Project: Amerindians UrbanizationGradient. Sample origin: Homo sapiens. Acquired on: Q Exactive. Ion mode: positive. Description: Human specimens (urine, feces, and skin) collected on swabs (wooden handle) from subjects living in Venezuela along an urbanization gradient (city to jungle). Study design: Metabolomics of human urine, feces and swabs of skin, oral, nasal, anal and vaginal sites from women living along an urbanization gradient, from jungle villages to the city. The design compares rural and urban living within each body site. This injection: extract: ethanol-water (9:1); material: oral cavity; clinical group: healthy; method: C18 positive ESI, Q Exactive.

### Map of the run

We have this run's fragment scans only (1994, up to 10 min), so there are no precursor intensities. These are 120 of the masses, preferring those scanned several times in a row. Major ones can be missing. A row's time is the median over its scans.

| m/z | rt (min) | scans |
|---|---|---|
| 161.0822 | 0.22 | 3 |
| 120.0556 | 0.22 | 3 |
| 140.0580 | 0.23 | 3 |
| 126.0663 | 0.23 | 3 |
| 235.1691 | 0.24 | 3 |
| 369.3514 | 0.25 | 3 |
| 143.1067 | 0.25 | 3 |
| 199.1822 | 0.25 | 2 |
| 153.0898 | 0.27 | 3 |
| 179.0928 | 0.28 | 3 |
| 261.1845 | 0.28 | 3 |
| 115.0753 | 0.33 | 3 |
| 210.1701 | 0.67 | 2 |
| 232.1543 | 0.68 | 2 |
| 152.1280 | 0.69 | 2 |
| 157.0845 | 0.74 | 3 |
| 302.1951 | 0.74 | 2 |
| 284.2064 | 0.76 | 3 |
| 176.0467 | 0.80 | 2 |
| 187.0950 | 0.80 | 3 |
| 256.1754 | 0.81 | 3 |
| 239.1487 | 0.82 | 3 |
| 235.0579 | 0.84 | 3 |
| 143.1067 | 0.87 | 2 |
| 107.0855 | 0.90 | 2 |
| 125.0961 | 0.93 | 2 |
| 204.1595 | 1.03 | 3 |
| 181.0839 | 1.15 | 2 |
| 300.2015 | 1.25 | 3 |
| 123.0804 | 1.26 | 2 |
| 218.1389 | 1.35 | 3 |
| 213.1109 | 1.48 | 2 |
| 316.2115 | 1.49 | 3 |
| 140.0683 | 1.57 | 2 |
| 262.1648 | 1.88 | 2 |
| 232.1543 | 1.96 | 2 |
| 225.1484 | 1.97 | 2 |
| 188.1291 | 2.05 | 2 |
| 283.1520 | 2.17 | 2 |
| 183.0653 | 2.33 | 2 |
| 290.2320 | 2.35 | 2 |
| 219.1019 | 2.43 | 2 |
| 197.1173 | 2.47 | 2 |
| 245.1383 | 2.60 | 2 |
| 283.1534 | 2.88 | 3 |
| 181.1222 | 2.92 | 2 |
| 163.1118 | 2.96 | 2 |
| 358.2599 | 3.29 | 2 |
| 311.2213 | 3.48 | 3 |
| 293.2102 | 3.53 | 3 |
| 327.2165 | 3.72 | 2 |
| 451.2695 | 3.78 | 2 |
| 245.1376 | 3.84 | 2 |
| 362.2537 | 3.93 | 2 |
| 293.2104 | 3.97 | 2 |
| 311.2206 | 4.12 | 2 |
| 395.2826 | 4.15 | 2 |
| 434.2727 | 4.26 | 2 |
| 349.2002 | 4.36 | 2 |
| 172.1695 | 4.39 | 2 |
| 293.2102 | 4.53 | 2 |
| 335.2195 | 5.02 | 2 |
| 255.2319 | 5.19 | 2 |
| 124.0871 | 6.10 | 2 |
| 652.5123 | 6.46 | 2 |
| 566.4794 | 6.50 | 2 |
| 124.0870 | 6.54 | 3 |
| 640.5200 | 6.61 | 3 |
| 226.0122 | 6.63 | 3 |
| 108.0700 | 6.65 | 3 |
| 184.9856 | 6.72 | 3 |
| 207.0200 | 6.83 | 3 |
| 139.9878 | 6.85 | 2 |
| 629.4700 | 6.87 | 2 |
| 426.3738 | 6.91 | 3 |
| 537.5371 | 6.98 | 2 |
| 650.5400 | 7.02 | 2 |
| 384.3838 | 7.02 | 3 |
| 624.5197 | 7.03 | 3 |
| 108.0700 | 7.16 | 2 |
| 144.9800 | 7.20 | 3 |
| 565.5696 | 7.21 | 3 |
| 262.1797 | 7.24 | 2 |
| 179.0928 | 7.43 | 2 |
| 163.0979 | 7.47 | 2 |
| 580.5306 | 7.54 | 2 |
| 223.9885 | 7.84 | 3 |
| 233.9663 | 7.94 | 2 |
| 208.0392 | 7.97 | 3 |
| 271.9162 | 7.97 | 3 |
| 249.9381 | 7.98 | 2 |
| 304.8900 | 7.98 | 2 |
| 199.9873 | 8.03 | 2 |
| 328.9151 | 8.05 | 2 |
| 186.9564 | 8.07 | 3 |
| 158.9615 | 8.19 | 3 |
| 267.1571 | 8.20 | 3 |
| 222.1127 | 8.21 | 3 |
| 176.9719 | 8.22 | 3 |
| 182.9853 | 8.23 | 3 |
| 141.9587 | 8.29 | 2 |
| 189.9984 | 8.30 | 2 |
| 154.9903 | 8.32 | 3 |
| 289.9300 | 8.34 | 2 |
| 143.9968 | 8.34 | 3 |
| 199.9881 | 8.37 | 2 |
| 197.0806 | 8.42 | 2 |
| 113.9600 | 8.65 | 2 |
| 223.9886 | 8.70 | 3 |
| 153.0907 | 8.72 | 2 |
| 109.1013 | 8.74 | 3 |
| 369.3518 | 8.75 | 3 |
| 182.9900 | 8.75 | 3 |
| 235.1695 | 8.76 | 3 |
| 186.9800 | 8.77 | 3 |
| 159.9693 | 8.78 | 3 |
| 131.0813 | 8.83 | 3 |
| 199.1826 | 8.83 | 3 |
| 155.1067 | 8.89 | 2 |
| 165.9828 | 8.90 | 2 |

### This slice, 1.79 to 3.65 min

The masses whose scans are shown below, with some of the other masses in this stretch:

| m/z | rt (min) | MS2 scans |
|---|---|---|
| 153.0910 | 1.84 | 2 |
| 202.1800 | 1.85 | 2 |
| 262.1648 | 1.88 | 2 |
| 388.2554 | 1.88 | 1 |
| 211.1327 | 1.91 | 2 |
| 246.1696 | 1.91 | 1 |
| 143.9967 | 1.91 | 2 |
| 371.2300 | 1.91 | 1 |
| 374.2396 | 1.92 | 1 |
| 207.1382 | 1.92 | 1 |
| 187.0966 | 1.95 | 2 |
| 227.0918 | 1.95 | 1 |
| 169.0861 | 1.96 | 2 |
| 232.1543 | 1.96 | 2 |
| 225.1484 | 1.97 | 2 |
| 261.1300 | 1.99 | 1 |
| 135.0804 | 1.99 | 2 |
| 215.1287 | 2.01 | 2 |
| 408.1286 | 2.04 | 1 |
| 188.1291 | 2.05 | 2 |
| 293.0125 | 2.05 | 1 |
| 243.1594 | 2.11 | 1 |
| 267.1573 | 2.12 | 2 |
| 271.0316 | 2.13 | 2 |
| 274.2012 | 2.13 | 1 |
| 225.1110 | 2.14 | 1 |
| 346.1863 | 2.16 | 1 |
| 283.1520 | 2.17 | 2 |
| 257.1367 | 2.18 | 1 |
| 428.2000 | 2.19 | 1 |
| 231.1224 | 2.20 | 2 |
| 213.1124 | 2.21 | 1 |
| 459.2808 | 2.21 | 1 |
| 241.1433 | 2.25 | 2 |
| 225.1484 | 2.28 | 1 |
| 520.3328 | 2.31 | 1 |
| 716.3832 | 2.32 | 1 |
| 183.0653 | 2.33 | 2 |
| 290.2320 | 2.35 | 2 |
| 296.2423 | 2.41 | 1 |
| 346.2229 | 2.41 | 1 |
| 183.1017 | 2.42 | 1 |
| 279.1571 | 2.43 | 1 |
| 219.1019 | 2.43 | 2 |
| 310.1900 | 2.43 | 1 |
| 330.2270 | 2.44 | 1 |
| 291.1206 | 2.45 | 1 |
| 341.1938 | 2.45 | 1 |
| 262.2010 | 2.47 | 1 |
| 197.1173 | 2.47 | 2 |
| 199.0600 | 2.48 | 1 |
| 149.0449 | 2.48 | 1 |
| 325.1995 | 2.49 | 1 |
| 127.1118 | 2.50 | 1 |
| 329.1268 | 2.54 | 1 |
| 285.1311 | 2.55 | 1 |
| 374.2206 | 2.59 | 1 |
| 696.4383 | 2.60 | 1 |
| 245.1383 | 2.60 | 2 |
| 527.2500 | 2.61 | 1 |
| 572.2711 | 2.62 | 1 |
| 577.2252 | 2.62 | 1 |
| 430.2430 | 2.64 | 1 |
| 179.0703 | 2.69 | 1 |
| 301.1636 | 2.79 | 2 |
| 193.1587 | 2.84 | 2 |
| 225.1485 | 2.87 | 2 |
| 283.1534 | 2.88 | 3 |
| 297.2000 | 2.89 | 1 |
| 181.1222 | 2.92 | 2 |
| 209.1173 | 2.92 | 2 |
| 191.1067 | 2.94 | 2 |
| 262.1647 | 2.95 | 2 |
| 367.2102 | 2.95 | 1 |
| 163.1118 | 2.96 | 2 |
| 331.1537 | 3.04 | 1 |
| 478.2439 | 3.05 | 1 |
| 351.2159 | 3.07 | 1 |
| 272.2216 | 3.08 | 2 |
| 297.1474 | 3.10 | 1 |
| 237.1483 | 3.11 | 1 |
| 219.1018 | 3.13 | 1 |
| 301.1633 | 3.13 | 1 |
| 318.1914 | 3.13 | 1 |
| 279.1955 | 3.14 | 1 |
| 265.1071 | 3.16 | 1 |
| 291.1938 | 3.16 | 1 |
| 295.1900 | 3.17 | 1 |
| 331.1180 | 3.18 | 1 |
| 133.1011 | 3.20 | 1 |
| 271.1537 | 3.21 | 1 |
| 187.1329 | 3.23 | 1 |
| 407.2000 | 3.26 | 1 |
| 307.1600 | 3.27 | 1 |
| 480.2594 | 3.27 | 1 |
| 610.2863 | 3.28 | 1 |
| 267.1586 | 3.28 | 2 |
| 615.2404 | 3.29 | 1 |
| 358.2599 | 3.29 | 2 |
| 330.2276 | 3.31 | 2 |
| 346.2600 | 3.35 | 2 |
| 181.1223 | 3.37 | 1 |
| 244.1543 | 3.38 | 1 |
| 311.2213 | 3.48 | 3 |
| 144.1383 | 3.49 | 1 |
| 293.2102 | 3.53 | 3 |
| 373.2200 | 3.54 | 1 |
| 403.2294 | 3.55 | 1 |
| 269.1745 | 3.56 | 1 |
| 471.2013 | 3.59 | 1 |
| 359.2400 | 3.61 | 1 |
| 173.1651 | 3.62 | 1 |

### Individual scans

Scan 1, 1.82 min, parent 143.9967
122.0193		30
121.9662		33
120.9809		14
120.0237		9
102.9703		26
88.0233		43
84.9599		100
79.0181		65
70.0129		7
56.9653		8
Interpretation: Likely inorganic or metal-containing ion. A better scan would help confirm this.

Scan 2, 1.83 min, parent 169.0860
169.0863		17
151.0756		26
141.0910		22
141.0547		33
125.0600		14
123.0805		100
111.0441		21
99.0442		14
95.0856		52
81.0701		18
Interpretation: Composition C9H13O3+; not identified further.
Fragment ions:
  81.0701 = C6H9+ (loss of C3H4O3)
  95.0856 = C7H11+ (loss of C2H2O3)
  99.0442 = C5H7O2+ (loss of C4H6O)
  111.0441 = C6H7O2+ (loss of C3H6O)
  123.0805 = C8H11O+ (loss of CH2O2)
  125.0600 = C7H9O2+ (loss of C2H4O)
  141.0547 = C7H9O3+ (loss of C2H4)
  141.0910 = C8H13O2+ (loss of CO)
  151.0756 = C9H11O2+ (loss of H2O)
  169.0863 = C9H13O3+ precursor

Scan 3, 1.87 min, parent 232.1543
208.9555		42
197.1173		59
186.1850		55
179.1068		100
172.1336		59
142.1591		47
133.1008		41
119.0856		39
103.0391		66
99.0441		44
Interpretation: Composition C11H22NO4+; not identified further.
Fragment ions:
  99.0441 = C5H7O2+ (loss of C6H15NO2)
  103.0391 = C4H7O3+ (loss of C7H15NO)
  119.0856 = C9H11+
  172.1336 = C9H18NO2+ (loss of C2H4O2)
  179.1068 = C11H15O2+ (loss of 2 H2O + NH3)
  197.1173 = C11H17O3+ (loss of H2O + NH3)

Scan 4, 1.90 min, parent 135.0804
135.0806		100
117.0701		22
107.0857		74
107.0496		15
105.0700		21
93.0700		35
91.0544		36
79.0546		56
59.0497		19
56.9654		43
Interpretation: Composition C9H11O+; not identified further.
Fragment ions:
  59.0497 = C3H7O+ (loss of C6H4)
  79.0546 = C6H7+ (loss of C3H4O)
  91.0544 = C7H7+ (loss of C2H4O)
  93.0700 = C7H9+ (loss of C2H2O)
  105.0700 = C8H9+ (loss of CH2O)
  107.0496 = C7H7O+ (loss of C2H4)
  107.0857 = C8H11+ (loss of CO)
  117.0701 = C9H9+ (loss of H2O)
  135.0806 = C9H11O+ precursor

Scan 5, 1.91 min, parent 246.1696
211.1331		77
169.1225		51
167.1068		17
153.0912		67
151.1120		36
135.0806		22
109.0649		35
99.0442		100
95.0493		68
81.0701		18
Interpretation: Composition C12H24NO4+; not identified further.
Fragment ions:
  81.0701 = C6H9+ (loss of C6H15NO4)
  95.0493 = C6H7O+
  99.0442 = C5H7O2+ (loss of C7H17NO2)
  109.0649 = C7H9O+
  135.0806 = C9H11O+
  151.1120 = C10H15O+
  153.0912 = C9H13O2+
  167.1068 = C10H15O2+
  169.1225 = C10H17O2+ (loss of C2H7NO2)
  211.1331 = C12H19O3+ (loss of H2O + NH3)

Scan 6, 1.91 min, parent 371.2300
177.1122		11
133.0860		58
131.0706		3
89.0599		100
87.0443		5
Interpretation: Best structure, with high confidence: Octaethylene glycol, OCCOCCOCCOCCOCCOCCOCCOCCO (C16H34O9, [M+H]+).
Fragment ions:
  87.0443 = C4H7O2+
  89.0599 = C4H9O2+
  177.1122 = C8H17O4+ (loss of C8H18O5)
Chance of each structure for C16H34O9 [M+H]+:
  Octaethylene glycol, OCCOCCOCCOCCOCCOCCOCCOCCO (0.92)
  something else (0.08)

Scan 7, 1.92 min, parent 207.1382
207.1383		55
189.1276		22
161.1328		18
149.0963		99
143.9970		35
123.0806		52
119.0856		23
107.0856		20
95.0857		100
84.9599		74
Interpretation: Composition C13H19O2+; not identified further.
Fragment ions:
  95.0857 = C7H11+ (loss of C6H8O2)
  107.0856 = C8H11+ (loss of C5H8O2)
  119.0856 = C9H11+ (loss of C4H8O2)
  123.0806 = C8H11O+ (loss of C5H8O)
  149.0963 = C10H13O+ (loss of C3H6O)
  161.1328 = C12H17+ (loss of CH2O2)
  189.1276 = C13H17O+ (loss of H2O)
  207.1383 = C13H19O2+ precursor
Chance of each structure for C13H18O2 [M+H]+:
  4-Oxo-b-ionone, CC(=O)C=CC1=C(C)C(=O)CCC1(C)C (0.08)
  3,5,5-trimethyl-4-[(E)-3-oxobut-1-enyl]cyclohex-2-en-1-one, CC(=O)C=CC1C(C)=CC(=O)CC1(C)C (0.05)
  something else (0.87)

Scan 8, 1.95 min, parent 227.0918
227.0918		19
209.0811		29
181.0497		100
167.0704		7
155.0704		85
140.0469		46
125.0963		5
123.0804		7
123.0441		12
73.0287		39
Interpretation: Likely formula C11H14O5 ([M+H]+, ion C11H15O5+).
Fragment ions:
  73.0287 = C3H5O2+ (loss of C8H10O3)
  123.0441 = C7H7O2+ (loss of C4H8O3)
  123.0804 = C8H11O+ (loss of C3H4O4)
  125.0963 = C8H13O+ (loss of C3H2O4)
  140.0469 = C7H8O3+•
  155.0704 = C8H11O3+ (loss of C3H4O2)
  167.0704 = C9H11O3+ (loss of C2H4O2)
  181.0497 = C9H9O4+ (loss of C2H6O)
  209.0811 = C11H13O4+ (loss of H2O)
  227.0918 = C11H15O5+ precursor
Chance of each structure for C11H14O5 [M+H]+:
  COc1cc(C(=O)CCO)cc(OC)c1O (0.44)
  COc1cc(C(=O)CCO)cc(CO)c1O (0.03)
  something else (0.53)

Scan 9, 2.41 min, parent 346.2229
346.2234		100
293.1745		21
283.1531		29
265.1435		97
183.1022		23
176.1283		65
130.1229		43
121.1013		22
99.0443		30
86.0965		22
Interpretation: Composition C17H32NO6+; not identified further. A better scan would help confirm this.
Fragment ions:
  99.0443 = C5H7O2+
  176.1283 = C8H18NO3+ (loss of C9H14O3)
  183.1022 = C10H15O3+ (loss of C7H17NO3)
  265.1435 = C15H21O4+
  283.1531 = C15H23O5+
  293.1745 = C17H25O4+ (loss of 2 H2O + NH3)
  346.2234 = C17H32NO6+ precursor

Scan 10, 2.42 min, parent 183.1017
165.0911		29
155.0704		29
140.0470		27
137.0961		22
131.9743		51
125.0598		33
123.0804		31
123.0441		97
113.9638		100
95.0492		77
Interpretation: Likely formula C10H14O3 ([M+H]+, ion C10H15O3+).
Fragment ions:
  95.0492 = C6H7O+ (loss of C4H8O2)
  123.0441 = C7H7O2+ (loss of C3H8O)
  123.0804 = C8H11O+ (loss of C2H4O2)
  125.0598 = C7H9O2+ (loss of C3H6O)
  137.0961 = C9H13O+ (loss of CH2O2)
  140.0470 = C7H8O3+•
  155.0704 = C8H11O3+ (loss of C2H4)
  165.0911 = C10H13O2+ (loss of H2O)

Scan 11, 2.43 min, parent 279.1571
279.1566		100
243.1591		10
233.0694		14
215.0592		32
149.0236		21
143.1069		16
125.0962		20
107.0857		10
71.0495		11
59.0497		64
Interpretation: Likely formula C14H24O4 ([M+Na]+, ion C14H24NaO4+).
Fragment ions:
  59.0497 = C3H7O+
  71.0495 = C4H7O+
  107.0857 = C8H11+ (loss of C6H13NaO4)
  125.0962 = C8H13O+ (loss of C6H11NaO3)
  143.1069 = C8H15O2+ (loss of C6H9NaO2)
  243.1591 = C13H23O4+ (loss of CHNa)
  279.1566 = C14H24NaO4+ precursor

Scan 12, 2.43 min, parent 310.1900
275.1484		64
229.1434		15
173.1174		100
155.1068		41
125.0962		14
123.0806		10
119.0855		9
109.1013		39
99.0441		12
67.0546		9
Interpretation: Small ions: 123.0806 C8H11O+, 119.0855 C9H11+, 109.1013 C8H13+, 67.0546 C5H7+. Formula: undetermined. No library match.

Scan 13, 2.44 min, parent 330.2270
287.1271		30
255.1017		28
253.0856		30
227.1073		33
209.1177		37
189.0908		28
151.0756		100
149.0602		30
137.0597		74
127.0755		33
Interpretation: Best ion formula, uncertain: C17H32NO5+.
Fragment ions:
  127.0755 = C7H11O2+
  137.0597 = C8H9O2+
  149.0602 = C9H9O2+
  151.0756 = C9H11O2+

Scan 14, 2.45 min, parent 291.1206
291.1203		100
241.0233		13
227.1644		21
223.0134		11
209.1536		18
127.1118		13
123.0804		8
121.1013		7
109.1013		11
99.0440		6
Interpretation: Likely formula C14H20O5 ([M+Na]+, ion C14H20NaO5+). A better scan would help confirm this.
Fragment ions:
  99.0440 = C5H7O2+ (loss of C9H13NaO3)
  109.1013 = C8H13+ (loss of C6H7NaO5)
  123.0804 = C8H11O+ (loss of C6H9NaO4)
  127.1118 = C8H15O+ (loss of C6H5NaO4)
  291.1203 = C14H20NaO5+ precursor

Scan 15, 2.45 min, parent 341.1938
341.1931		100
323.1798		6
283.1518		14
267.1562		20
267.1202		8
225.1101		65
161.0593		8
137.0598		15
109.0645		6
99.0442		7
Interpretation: Small ions: 99.0442 C5H7O2+. Ranked ion formulas (unconfirmed): C16H30NaO6+, score 0.29. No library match.

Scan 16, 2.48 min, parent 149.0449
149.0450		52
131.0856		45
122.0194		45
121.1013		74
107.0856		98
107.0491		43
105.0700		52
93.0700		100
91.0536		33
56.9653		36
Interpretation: Small ions: 91.0536 C7H7+. Possible markers: 91.0536 (benzyl or tropylium). Formula: undetermined. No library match.

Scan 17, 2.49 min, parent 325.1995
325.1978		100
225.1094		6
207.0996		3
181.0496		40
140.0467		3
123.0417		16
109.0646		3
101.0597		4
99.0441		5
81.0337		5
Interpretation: Small ions: 81.0337 C5H5O+. Formula: undetermined. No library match.

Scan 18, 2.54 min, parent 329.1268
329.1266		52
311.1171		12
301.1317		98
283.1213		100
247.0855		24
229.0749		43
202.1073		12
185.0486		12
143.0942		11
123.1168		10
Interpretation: Likely metal adduct ion. A better scan would help confirm this.

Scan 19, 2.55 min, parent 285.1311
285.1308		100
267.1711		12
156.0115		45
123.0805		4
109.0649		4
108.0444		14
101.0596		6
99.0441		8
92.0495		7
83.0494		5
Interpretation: Best ion formula, uncertain: C12H22NaO6+. Another ion of the same compound would help confirm this.

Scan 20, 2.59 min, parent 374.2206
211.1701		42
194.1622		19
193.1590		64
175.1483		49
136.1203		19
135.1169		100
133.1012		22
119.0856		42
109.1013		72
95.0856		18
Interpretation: Small ions: 135.1169 C10H15+, 119.0856 C9H11+, 109.1013 C8H13+, 95.0856 C7H11+. Formula: undetermined. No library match.

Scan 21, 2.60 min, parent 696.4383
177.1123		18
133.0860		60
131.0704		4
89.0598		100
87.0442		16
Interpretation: Likely HO-PEG15-OH, OCCOCCOCCOCCOCCOCCOCCOCCOCCOCCOCCOCCOCCOCCOCCO (C30H62O16, [M+NH4]+). Likely class: Organooxygen compounds.
Fragment ions:
  87.0442 = C4H7O2+
  89.0598 = C4H9O2+
  131.0704 = C6H11O3+
  177.1123 = C8H17O4+
Chance of each structure for C30H62O16 [M+NH4]+:
  HO-PEG15-OH, OCCOCCOCCOCCOCCOCCOCCOCCOCCOCCOCCOCCOCCOCCOCCO (0.89)
  something else (0.11)

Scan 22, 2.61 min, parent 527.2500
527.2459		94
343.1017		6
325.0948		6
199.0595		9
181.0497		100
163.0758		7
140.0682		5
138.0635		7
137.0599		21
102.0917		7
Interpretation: Best ion formula, uncertain: C24H40NaO11+.
Fragment ions:
  137.0599 = C8H9O2+
  163.0758 = C10H11O2+
  181.0497 = C9H9O4+
  199.0595 = C9H11O5+
  527.2459 = C24H40NaO11+ precursor

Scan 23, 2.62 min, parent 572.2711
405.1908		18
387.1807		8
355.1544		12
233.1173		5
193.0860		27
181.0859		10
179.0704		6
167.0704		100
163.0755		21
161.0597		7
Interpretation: Tentatively Ssioriside, COc1cc(CC(CO)C(COC2OCC(O)C(O)C2O)Cc2cc(OC)c(O)c(OC)c2)cc(OC)c1O or a related isomer (C27H38O12, [M+NH4]+). Likely class: Lignan glycosides.
Fragment ions:
  161.0597 = C10H9O2+
  163.0755 = C10H11O2+
  167.0704 = C9H11O3+
  179.0704 = C10H11O3+
  181.0859 = C10H13O3+
  193.0860 = C11H13O3+
  233.1173 = C14H17O3+
  405.1908 = C22H29O7+ (loss of C5H13NO5)

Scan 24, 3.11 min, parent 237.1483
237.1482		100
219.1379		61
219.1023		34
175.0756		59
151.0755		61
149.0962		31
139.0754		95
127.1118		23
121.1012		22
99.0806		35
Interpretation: Composition C14H21O3+; not identified further.
Fragment ions:
  99.0806 = C6H11O+ (loss of C8H10O2)
  127.1118 = C8H15O+ (loss of C6H6O2)
  139.0754 = C8H11O2+ (loss of C6H10O)
  149.0962 = C10H13O+ (loss of C4H8O2)
  151.0755 = C9H11O2+ (loss of C5H10O)
  175.0756 = C11H11O2+
  219.1379 = C14H19O2+ (loss of H2O)
  237.1482 = C14H21O3+ precursor

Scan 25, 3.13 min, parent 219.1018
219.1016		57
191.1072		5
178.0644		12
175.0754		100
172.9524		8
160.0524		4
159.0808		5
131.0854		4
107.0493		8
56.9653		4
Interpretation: Composition C13H15O3+; not identified further.
Fragment ions:
  107.0493 = C7H7O+ (loss of C6H8O2)
  131.0854 = C10H11+ (loss of C3H4O3)
  159.0808 = C11H11O+ (loss of C2H4O2)
  175.0754 = C11H11O2+ (loss of C2H4O)
  191.1072 = C12H15O2+ (loss of CO)
  219.1016 = C13H15O3+ precursor

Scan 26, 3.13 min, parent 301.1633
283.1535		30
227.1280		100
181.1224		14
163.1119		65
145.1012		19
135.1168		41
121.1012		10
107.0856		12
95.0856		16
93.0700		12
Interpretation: Likely formula C15H24O6 ([M+H]+, ion C15H25O6+).
Fragment ions:
  93.0700 = C7H9+
  95.0856 = C7H11+
  107.0856 = C8H11+ (loss of C7H14O6)
  135.1168 = C10H15+ (loss of C5H10O6)
  145.1012 = C11H13+
  163.1119 = C11H15O+ (loss of C4H10O5)
  181.1224 = C11H17O2+ (loss of C4H8O4)
  227.1280 = C12H19O4+ (loss of C3H6O2)
  283.1535 = C15H23O5+ (loss of H2O)

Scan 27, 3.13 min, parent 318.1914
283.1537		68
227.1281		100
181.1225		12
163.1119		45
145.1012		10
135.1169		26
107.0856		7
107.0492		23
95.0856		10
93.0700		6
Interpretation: Likely formula C15H24O6 ([M+NH4]+, ion C15H28NO6+).
Fragment ions:
  93.0700 = C7H9+
  95.0856 = C7H11+
  107.0492 = C7H7O+
  107.0856 = C8H11+
  135.1169 = C10H15+ (loss of C5H13NO6)
  145.1012 = C11H13+
  163.1119 = C11H15O+
  181.1225 = C11H17O2+ (loss of C4H11NO4)
  227.1281 = C12H19O4+ (loss of C3H9NO2)
  283.1537 = C15H23O5+ (loss of H2O + NH3)

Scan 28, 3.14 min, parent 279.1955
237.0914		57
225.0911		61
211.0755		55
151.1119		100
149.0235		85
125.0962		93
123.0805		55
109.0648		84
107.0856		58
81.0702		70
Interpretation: Composition C17H27O3+; not identified further.
Fragment ions:
  81.0702 = C6H9+ (loss of C11H18O3)
  107.0856 = C8H11+ (loss of C9H16O3)
  109.0648 = C7H9O+ (loss of C10H18O2)
  123.0805 = C8H11O+ (loss of C9H16O2)
  125.0962 = C8H13O+ (loss of C9H14O2)
  151.1119 = C10H15O+ (loss of C7H12O2)

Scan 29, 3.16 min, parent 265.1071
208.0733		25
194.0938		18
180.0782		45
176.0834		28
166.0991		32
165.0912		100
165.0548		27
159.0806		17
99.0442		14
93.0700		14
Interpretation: Composition C14H17O5+; not identified further.
Fragment ions:
  93.0700 = C7H9+ (loss of C7H8O5)
  99.0442 = C5H7O2+ (loss of C9H10O3)
  159.0806 = C11H11O+ (loss of C3H6O4)
  165.0548 = C9H9O3+ (loss of C5H8O2)
  165.0912 = C10H13O2+ (loss of C4H4O3)
  166.0991 = C10H14O2+•
  176.0834 = C11H12O2+•
  180.0782 = C10H12O3+•
  194.0938 = C11H14O3+•
  208.0733 = C11H12O4+•

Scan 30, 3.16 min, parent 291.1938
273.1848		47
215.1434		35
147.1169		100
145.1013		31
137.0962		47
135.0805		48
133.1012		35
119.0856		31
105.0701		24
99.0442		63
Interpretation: Composition C18H27O3+; not identified further.
Fragment ions:
  99.0442 = C5H7O2+ (loss of C13H20O)
  105.0701 = C8H9+ (loss of C10H18O3)
  119.0856 = C9H11+ (loss of C9H16O3)
  135.0805 = C9H11O+ (loss of C9H16O2)
  137.0962 = C9H13O+ (loss of C9H14O2)
  145.1013 = C11H13+ (loss of C7H14O3)
  147.1169 = C11H15+ (loss of C7H12O3)
  215.1434 = C15H19O+ (loss of C3H8O2)
  273.1848 = C18H25O2+ (loss of H2O)

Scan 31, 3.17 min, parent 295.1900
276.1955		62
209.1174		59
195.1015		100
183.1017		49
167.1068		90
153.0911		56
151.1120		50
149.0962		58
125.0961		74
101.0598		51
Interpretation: Composition C17H27O4+; not identified further.
Fragment ions:
  101.0598 = C5H9O2+ (loss of C12H18O2)
  125.0961 = C8H13O+ (loss of C9H14O3)
  149.0962 = C10H13O+ (loss of C7H14O3)
  151.1120 = C10H15O+ (loss of C7H12O3)
  153.0911 = C9H13O2+ (loss of C8H14O2)
  167.1068 = C10H15O2+ (loss of C7H12O2)
  183.1017 = C10H15O3+ (loss of C7H12O)
  195.1015 = C11H15O3+ (loss of C6H12O)
  209.1174 = C12H17O3+ (loss of C5H10O)

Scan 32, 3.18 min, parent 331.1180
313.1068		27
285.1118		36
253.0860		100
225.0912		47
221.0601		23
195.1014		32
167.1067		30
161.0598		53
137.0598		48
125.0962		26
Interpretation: Likely formula C18H18O6 ([M+H]+, ion C18H19O6+).
Fragment ions:
  125.0962 = C8H13O+
  137.0598 = C8H9O2+ (loss of C10H10O4)
  161.0598 = C10H9O2+ (loss of C8H10O4)
  167.1067 = C10H15O2+ (loss of C8H4O4)
  195.1014 = C11H15O3+ (loss of C7H4O3)
  221.0601 = C15H9O2+
  225.0912 = C15H13O2+ (loss of C3H6O4)
  253.0860 = C16H13O3+ (loss of C2H6O3)
  285.1118 = C17H17O4+ (loss of CH2O2)
  313.1068 = C18H17O5+ (loss of H2O)
Chance of each structure for C18H18O6 [M+H]+:
  Ficusal, COc1cc(C2Oc3c(OC)cc(C=O)cc3C2CO)ccc1O (0.37)
  COc1cc(O)cc(C2Oc3c(OC)cc(C=O)cc3C2CO)c1 (0.04)
  3,4-bis(4-hydroxy-3-methoxyphenyl)oxolan-2-one, COc1cc(C2COC(=O)C2c2ccc(O)c(OC)c2)ccc1O (0.03)
  something else (0.56)

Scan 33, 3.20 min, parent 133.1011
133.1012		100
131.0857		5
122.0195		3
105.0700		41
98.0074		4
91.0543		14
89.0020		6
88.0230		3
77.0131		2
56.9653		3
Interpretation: Composition C10H13+; not identified further.
Fragment ions:
  91.0543 = C7H7+ (loss of C3H6)
  105.0700 = C8H9+ (loss of C2H4)

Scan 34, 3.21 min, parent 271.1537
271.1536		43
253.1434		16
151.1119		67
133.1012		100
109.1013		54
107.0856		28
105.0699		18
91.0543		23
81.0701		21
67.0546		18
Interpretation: Composition C14H23O5+; not identified further.
Fragment ions:
  67.0546 = C5H7+
  81.0701 = C6H9+ (loss of C8H14O5)
  91.0543 = C7H7+ (loss of C7H16O5)
  105.0699 = C8H9+ (loss of C6H14O5)
  107.0856 = C8H11+ (loss of C6H12O5)
  109.1013 = C8H13+ (loss of C6H10O5)
  151.1119 = C10H15O+ (loss of C4H8O4)
  253.1434 = C14H21O4+ (loss of H2O)
  271.1536 = C14H23O5+ precursor

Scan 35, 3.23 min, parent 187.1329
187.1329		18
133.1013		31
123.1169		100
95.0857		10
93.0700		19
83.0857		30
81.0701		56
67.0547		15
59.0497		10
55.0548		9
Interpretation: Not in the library, but it fragments like 3-hydroxy-8-undecenoic acid (CCC=CCCCCC(O)CC(=O)O) offset by -14.0157 = -CH2. 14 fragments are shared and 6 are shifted. Formula C10H18O3, [M+H]+. The formula is firmer than the structure.
Fragment ions:
  55.0548 = C4H7+ (loss of C6H12O3)
  59.0497 = C3H7O+ (loss of C7H12O2)
  67.0547 = C5H7+ (loss of C5H12O3)
  81.0701 = C6H9+ (loss of C4H10O3)
  83.0857 = C6H11+ (loss of C4H8O3)
  93.0700 = C7H9+
  95.0857 = C7H11+ (loss of C3H8O3)
  123.1169 = C9H15+ (loss of CH2O2 + H2O)
  187.1329 = C10H19O3+ precursor

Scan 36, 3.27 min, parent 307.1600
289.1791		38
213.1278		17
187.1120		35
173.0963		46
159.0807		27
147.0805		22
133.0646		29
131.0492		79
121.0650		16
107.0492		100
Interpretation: Formula: undetermined. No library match.

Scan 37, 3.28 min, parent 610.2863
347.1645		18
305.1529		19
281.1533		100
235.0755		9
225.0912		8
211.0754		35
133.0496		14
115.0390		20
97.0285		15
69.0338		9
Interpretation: Tentatively Aceroside III, OCC1(O)COC(OCC2OC(OC3CCCCc4ccc(O)c(c4)Oc4ccc(cc4)CC3)C(O)C(O)C2O)C1O or a related isomer (C30H40O12, [M+NH4]+).
Fragment ions:
  69.0338 = C4H5O+
  97.0285 = C5H5O2+
  115.0390 = C5H7O3+
  133.0496 = C5H9O4+
  211.0754 = C14H11O2+
  225.0912 = C15H13O2+
  235.0755 = C16H11O2+
  281.1533 = C19H21O2+
  305.1529 = C21H21O2+
Chance of each structure for C30H40O12 [M+NH4]+:
  Aceroside III, OCC1(O)COC(OCC2OC(OC3CCCCc4ccc(O)c(c4)Oc4ccc(cc4)CC3)C(O)C(O)C2O)C1O (0.34)
  OCC1(O)COC(OCC2OC(OC3CCCCc4ccc(O)c(c4)Oc4cccc(c4)CC3)C(O)C(O)C2O)C1O (0.13)
  something else (0.53)

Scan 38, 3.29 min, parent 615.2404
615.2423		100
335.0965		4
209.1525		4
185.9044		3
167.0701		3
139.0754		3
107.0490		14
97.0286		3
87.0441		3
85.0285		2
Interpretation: Elutes with scan 37, and the two masses fit one molecule, C30H40O12, as [M+NH4]+ there and [M+Na]+ here. The ion is then C30H40NaO12+.
Fragment ions:
  85.0285 = C4H5O2+
  87.0441 = C4H7O2+
  97.0286 = C5H5O2+
  107.0490 = C7H7O+
  139.0754 = C8H11O2+
  167.0701 = C9H11O3+
  209.1525 = C11H22NaO2+
  615.2423 = C30H40NaO12+ precursor

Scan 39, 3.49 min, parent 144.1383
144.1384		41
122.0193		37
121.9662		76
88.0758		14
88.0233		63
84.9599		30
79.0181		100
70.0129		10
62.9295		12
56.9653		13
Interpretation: Likely formula C8H17NO ([M+H]+, ion C8H18NO+). Much of the strong signal is not assigned to this ion.

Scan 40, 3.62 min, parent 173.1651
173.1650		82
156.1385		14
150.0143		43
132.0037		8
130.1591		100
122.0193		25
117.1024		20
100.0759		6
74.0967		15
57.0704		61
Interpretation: Tentatively 1,1-dibutylurea, CCCCN(CCCC)C(N)=O or a related isomer (C9H20N2O, [M+H]+).
Fragment ions:
  57.0704 = C4H9+ (loss of C5H12N2O)
  74.0967 = C4H12N+ (loss of C5H9NO)
  100.0759 = C5H10NO+ (loss of C4H11N)
  117.1024 = C5H13N2O+ (loss of C4H8)
  130.1591 = C8H20N+ (loss of HNCO)
  156.1385 = C9H18NO+ (loss of NH3)
  173.1650 = C9H21N2O+ precursor
Chance of each structure for C9H20N2O [M+H]+:
  1,1-dibutylurea, CCCCN(CCCC)C(N)=O (0.38)
  something else (0.62)

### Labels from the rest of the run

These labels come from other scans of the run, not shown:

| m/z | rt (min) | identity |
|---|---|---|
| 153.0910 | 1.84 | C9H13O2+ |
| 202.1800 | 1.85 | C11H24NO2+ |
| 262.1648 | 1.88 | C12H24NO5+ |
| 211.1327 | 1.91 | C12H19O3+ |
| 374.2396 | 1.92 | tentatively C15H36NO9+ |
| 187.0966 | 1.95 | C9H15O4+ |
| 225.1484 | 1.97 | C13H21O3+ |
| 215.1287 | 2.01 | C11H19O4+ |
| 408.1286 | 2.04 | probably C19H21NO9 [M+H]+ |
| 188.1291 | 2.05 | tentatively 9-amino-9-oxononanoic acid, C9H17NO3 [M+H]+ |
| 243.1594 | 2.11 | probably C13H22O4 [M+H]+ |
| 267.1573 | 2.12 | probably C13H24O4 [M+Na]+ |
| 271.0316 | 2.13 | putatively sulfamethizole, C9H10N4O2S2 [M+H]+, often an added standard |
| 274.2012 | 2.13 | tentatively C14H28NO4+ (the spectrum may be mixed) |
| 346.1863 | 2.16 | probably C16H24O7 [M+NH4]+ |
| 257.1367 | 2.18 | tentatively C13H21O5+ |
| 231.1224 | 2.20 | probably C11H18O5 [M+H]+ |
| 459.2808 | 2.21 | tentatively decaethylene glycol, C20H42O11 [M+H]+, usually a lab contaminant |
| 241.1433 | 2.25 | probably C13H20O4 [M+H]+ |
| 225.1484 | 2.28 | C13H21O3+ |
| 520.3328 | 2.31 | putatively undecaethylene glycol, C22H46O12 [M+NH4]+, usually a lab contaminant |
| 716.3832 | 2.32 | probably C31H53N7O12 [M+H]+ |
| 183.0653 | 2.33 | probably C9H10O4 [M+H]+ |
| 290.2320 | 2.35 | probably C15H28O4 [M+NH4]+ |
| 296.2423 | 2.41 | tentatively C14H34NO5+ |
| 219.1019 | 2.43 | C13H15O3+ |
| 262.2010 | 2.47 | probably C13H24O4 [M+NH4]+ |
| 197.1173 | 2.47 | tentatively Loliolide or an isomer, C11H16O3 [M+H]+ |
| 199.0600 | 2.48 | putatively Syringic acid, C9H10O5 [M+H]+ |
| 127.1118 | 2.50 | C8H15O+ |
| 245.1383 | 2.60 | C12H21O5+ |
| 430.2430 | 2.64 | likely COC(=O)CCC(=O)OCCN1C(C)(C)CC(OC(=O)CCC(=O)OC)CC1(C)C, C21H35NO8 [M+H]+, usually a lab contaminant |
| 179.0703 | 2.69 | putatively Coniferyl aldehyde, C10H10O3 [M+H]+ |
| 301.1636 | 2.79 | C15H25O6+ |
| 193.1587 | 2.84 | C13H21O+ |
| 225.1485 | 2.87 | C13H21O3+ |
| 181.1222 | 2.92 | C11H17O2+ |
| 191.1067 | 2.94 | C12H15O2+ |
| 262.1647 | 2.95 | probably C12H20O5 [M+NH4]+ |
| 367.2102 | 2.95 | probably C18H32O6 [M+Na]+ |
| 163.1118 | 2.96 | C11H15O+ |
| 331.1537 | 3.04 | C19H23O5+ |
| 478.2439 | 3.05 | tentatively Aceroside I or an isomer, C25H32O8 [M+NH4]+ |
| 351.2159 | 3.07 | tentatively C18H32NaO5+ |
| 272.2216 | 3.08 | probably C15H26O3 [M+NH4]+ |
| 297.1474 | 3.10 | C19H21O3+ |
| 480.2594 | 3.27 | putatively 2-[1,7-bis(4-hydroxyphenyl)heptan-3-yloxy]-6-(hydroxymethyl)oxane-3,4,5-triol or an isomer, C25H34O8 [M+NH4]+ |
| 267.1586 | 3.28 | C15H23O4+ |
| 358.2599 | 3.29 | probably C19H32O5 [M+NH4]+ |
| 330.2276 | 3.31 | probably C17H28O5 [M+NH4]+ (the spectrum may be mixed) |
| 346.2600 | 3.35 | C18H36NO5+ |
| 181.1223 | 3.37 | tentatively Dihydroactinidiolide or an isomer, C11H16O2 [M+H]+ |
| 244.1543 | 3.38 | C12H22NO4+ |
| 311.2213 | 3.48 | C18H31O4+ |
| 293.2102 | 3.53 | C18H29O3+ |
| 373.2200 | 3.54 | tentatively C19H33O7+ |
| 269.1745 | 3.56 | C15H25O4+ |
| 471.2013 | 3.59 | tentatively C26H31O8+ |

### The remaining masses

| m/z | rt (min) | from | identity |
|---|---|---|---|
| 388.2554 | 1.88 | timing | probably [M+NH4]+ of the molecule that gives 371.2300 (Octaethylene glycol), usually a lab contaminant |
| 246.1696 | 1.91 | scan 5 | C12H24NO4+ |
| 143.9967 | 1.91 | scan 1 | probably an inorganic or metal-containing ion |
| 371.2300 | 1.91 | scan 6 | Octaethylene glycol, C16H34O9 [M+H]+, usually a lab contaminant |
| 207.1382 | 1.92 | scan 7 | C13H19O2+ |
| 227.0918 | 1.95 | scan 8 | probably C11H14O5 [M+H]+ |
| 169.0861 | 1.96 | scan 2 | C9H13O3+ |
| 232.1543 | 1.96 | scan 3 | C11H22NO4+ |
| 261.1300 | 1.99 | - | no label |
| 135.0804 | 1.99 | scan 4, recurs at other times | C9H11O+ (perhaps background, or a peak's tail) |
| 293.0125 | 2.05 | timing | probably [M+Na]+ of the molecule that gives 271.0316 (putatively sulfamethizole), often an added standard |
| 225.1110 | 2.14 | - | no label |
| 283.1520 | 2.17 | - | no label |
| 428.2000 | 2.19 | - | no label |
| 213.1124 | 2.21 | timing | probably [M+H-H2O]+ of the molecule that gives 231.1224 (C11H18O5) |
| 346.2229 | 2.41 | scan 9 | probably C17H32NO6+ |
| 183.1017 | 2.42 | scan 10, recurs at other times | probably C10H14O3 [M+H]+ (perhaps background, or a peak's tail) |
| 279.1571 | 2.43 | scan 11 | probably C14H24O4 [M+Na]+ |
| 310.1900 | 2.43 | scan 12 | no label |
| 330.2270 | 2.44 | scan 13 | tentatively C17H32NO5+ |
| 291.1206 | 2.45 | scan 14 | probably C14H20O5 [M+Na]+ |
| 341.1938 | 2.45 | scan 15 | no label |
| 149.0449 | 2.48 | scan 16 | no label |
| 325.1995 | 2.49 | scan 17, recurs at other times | no label (perhaps background, or a peak's tail) |
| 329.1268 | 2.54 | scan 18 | probably a metal adduct ion |
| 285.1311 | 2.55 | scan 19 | tentatively C12H22NaO6+ |
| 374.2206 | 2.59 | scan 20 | no label |
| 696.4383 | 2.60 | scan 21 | likely HO-PEG15-OH, C30H62O16 [M+NH4]+, usually a lab contaminant |
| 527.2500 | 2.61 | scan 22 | tentatively C24H40NaO11+ |
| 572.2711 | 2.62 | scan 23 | tentatively Ssioriside or an isomer, C27H38O12 [M+NH4]+ |
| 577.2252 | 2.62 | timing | probably [M+Na]+ of the molecule that gives 572.2711 (tentatively Ssioriside or an isomer) |
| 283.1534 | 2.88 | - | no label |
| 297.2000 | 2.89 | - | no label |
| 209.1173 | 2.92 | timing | probably [M+H-2H2O]+ of the molecule that gives 262.1647 (C12H20O5) |
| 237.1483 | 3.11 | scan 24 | C14H21O3+ |
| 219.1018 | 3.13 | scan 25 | C13H15O3+ |
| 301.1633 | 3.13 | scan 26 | probably C15H24O6 [M+H]+ |
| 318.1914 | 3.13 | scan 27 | probably C15H24O6 [M+NH4]+ |
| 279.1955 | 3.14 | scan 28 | C17H27O3+ |
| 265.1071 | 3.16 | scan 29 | C14H17O5+ |
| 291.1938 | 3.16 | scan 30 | C18H27O3+ |
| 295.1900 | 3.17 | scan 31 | C17H27O4+ |
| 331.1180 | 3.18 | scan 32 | probably C18H18O6 [M+H]+ |
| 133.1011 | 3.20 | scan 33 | C10H13+ |
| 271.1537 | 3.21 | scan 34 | C14H23O5+ |
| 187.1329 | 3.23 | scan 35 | probably C10H18O3 [M+H]+ |
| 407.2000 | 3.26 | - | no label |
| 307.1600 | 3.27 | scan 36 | no label |
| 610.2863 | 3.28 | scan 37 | tentatively Aceroside III or an isomer, C30H40O12 [M+NH4]+ |
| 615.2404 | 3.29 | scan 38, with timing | probably [M+Na]+ of the molecule that gives 610.2863 (tentatively Aceroside III or an isomer) |
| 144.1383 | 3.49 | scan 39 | probably C8H17NO [M+H]+ (the spectrum may be mixed) |
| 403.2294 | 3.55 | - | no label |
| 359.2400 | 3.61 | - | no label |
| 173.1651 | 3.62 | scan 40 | tentatively 1,1-dibutylurea or an isomer, C9H20N2O [M+H]+ |

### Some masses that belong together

- At 1.91 min, 2 masses probably come from one molecule, Octaethylene glycol (C16H34O9), usually a lab contaminant: 371.2300 [M+H]+ and 388.2554 [M+NH4]+.
- At 2.13 min, 2 masses probably come from one molecule, putatively sulfamethizole (C9H10N4O2S2), often an added standard: 271.0316 [M+H]+ and 293.0125 [M+Na]+.
- At 2.20 min, 2 masses probably come from one molecule, C11H18O5: 231.1224 [M+H]+ and 213.1124 [M+H-H2O]+.
- At 2.62 min, 2 masses probably come from one molecule, tentatively Ssioriside or an isomer (C27H38O12): 572.2711 [M+NH4]+ and 577.2252 [M+Na]+.
- At 2.95 min, 2 masses probably come from one molecule, C12H20O5: 262.1647 [M+NH4]+ and 209.1173 [M+H-2H2O]+.
- At 3.28 min, 2 masses probably come from one molecule, tentatively Aceroside III or an isomer (C30H40O12): 610.2863 [M+NH4]+ and 615.2404 [M+Na]+.